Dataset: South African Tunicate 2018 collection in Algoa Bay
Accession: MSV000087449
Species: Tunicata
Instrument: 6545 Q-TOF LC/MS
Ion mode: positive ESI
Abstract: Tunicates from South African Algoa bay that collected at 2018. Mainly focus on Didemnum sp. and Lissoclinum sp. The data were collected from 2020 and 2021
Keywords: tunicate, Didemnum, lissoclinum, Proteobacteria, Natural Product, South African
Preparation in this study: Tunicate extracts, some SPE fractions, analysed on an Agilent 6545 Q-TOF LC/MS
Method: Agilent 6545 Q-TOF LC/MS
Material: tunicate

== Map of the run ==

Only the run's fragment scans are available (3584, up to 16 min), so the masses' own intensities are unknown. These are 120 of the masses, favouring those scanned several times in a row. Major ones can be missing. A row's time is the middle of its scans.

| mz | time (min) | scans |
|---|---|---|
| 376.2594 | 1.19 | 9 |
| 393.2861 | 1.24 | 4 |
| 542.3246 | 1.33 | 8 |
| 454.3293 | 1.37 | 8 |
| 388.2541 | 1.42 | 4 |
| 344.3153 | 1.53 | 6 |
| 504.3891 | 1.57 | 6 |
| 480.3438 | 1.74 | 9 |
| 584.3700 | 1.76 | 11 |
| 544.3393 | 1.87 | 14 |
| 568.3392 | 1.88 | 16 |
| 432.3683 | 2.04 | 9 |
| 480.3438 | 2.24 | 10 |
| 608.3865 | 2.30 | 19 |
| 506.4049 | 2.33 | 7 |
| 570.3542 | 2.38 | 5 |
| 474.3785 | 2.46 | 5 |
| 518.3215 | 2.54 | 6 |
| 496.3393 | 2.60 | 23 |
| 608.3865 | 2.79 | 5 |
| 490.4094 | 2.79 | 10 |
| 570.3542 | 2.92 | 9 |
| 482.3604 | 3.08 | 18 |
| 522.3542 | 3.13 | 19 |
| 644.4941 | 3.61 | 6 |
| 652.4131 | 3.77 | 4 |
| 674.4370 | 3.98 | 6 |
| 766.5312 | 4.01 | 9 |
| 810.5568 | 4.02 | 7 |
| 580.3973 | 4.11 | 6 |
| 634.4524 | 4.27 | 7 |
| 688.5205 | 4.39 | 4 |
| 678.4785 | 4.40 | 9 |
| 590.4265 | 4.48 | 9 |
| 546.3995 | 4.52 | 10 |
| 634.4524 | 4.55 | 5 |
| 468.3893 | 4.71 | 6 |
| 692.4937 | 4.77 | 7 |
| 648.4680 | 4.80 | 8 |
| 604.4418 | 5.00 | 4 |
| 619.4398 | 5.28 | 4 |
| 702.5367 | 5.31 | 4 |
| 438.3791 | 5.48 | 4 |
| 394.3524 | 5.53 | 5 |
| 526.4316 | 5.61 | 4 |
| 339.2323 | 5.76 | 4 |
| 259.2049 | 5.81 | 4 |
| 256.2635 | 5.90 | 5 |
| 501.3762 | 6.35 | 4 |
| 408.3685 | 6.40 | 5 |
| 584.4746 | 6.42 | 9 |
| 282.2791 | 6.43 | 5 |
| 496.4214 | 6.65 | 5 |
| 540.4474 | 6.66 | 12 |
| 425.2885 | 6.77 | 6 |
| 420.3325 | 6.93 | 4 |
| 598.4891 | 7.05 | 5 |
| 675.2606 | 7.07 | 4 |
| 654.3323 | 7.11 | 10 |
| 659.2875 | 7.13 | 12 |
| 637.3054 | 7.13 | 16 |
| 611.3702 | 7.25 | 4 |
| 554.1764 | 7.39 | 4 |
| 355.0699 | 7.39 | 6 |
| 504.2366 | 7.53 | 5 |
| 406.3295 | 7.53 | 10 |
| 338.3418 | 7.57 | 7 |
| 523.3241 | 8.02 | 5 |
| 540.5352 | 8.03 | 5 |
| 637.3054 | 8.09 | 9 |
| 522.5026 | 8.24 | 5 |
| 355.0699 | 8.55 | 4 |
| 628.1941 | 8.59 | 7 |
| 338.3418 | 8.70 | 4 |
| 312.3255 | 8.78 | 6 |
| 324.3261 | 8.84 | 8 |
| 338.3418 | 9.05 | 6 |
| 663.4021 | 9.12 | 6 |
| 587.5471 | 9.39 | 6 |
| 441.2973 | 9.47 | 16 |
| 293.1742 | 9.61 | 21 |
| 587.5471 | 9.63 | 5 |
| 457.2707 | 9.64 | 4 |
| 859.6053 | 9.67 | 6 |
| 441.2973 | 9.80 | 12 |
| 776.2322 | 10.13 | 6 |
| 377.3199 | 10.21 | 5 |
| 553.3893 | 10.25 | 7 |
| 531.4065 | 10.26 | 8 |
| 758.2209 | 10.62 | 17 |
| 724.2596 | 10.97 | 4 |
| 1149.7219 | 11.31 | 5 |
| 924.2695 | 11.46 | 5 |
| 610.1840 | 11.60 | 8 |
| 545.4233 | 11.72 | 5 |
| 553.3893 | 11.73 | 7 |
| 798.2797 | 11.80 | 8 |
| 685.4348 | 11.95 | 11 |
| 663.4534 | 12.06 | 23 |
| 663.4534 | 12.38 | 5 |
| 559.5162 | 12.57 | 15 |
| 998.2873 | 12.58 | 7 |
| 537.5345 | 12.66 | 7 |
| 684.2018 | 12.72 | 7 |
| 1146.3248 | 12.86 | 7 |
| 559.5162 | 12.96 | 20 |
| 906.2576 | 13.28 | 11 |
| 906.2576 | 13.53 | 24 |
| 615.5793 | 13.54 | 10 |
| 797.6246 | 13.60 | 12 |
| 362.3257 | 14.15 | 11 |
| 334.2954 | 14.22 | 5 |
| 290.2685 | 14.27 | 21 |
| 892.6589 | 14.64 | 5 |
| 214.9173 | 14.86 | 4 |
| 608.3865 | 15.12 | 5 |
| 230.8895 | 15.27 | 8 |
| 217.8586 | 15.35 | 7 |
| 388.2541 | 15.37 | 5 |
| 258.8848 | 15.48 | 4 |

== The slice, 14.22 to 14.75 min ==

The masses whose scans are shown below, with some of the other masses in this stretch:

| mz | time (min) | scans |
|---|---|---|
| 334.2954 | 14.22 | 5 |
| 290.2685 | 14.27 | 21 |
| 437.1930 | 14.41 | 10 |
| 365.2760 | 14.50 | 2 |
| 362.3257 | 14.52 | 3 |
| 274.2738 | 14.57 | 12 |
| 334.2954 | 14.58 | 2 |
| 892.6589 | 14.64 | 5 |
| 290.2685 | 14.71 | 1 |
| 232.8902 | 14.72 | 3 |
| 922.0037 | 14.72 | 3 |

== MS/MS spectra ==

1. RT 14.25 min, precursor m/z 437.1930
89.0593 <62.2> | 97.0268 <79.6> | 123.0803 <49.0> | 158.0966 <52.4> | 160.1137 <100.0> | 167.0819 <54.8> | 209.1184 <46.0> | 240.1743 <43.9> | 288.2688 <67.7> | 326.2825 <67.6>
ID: Best ion formula, uncertain: C24H30NaO6+. This scan alone may not settle the call. Much of the strong signal is not assigned to this ion.

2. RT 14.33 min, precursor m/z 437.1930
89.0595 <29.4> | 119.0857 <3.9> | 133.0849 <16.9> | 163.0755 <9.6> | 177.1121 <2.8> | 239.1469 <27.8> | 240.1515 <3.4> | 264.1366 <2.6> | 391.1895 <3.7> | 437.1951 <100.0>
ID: Best ion formula, uncertain: C24H30NaO6+. This scan alone may not settle the call. Estimated probability 0.74.
Peaks:
  119.0857: C9H11+
  163.0755: C10H11O2+
  391.1895: C23H28NaO4+ loss of CH2O2
  437.1951: C24H30NaO6+ (precursor)

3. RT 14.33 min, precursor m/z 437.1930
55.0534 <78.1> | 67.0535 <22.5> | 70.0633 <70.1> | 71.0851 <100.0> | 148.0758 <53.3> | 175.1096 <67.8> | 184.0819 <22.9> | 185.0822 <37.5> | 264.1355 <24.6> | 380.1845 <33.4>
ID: Low-mass fragments fit 71.0851 C5H11+, 67.0535 C5H7+, 55.0534 C4H7+.

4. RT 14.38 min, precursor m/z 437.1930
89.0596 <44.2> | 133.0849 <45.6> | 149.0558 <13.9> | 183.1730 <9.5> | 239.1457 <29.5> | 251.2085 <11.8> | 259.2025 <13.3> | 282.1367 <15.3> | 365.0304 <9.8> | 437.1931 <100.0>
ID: Best ion formula, uncertain: C24H30NaO6+. This scan alone may not settle the call. Estimated probability 0.86.
Candidates for C24H30O6 [M+Na]+, with the chance of each:
  0.24 Eplerenone, COC(=O)C1CC2=CC(=O)CCC2(C)C23OC2CC2(C)C(CCC24CCC(=O)O4)C13
  0.76 something else

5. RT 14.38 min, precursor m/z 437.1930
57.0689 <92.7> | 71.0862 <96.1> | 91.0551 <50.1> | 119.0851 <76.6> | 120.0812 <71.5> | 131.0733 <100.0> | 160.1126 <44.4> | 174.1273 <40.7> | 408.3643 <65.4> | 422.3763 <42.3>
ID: Low-mass fragments fit 174.1273 C12H16N+, 160.1126 C11H14N+, 120.0812 C8H10N+, 119.0851 C9H11+, 71.0862 C5H11+.

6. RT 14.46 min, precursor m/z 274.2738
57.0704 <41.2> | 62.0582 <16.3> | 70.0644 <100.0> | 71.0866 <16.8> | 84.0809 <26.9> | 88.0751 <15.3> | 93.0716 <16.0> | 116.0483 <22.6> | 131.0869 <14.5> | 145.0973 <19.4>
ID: [M+H]+ of C16H35NO2; a weak lead is Lauryldiethanolamine, CCCCCCCCCCCCN(CCO)CCO or something close to it. This scan alone may not settle the call. Estimated probability 0.52.
Peaks:
  57.0704: C4H9+
  70.0644: C4H8N+
  84.0809: C5H10N+
  88.0751: C4H10NO+

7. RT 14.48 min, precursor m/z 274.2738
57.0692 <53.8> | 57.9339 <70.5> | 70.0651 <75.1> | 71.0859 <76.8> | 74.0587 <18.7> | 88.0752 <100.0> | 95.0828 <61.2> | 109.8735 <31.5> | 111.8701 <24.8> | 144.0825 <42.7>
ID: Likely formula C16H35NO2 ([M+H]+, ion C16H36NO2+). Estimated probability 0.77.
Candidates, with the chance of each:
  0.17 Lauryldiethanolamine, CCCCCCCCCCCCN(CCO)CCO as [M+H]+
  0.08 Palmitic acid, CCCCCCCCCCCCCCCC(=O)O as [M+NH4]+
  0.75 something else
Peaks:
  57.0692: C4H9+
  70.0651: C4H8N+
  71.0859: C5H11+
  88.0752: C4H10NO+

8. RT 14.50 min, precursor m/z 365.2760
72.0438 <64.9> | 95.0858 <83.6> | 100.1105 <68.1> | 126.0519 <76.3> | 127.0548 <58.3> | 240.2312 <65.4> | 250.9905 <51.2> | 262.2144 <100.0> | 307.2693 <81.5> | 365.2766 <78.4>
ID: Lauramidopropyl betaine, CCCCCCCCCCCC(=O)NCCC[N+](C)(C)CC(=O)[O-] or a close isomer (C19H38N2O3, [M+Na]+). Estimated probability 1.00.
Peaks:
  72.0438: C3H6NO+
  95.0858: C7H11+
  126.0519: C4H9NNaO2+
  127.0548: C10H7+
  240.2312: C15H30NO+
  262.2144: C15H29NNaO+
  365.2766: C19H38N2NaO3+ (precursor)

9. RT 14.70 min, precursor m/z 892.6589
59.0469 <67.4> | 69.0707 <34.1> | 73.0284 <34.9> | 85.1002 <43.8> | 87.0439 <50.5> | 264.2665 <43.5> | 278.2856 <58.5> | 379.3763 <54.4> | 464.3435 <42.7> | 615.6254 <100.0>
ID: Low-mass fragments fit 87.0439 C4H7O2+, 85.1002 C6H13+, 73.0284 C3H5O2+, 69.0707 C5H9+.

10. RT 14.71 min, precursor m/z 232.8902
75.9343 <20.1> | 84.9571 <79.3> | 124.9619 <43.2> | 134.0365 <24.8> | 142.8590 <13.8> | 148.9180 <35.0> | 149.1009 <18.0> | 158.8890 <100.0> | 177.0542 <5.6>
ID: Reads as inorganic or metal-containing ion. Estimated probability 0.65.

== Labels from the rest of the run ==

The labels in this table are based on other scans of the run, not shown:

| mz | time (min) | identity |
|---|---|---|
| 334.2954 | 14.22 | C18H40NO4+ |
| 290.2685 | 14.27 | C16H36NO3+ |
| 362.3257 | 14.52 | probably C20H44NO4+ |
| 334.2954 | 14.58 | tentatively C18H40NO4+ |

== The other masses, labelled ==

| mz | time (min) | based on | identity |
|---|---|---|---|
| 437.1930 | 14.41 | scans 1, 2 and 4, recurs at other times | tentatively C24H30NaO6+ (the spectrum may be mixed) (perhaps background, or a peak's tail) |
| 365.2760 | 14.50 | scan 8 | Lauramidopropyl betaine or an isomer, C19H38N2O3 [M+Na]+, usually a lab contaminant |
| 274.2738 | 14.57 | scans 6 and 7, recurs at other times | tentatively Lauryldiethanolamine or an isomer, C16H35NO2 [M+H]+, usually a lab contaminant (perhaps background, or a peak's tail) |
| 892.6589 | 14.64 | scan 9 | unknown |
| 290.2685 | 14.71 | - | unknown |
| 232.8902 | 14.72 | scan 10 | probably an inorganic or metal-containing ion |
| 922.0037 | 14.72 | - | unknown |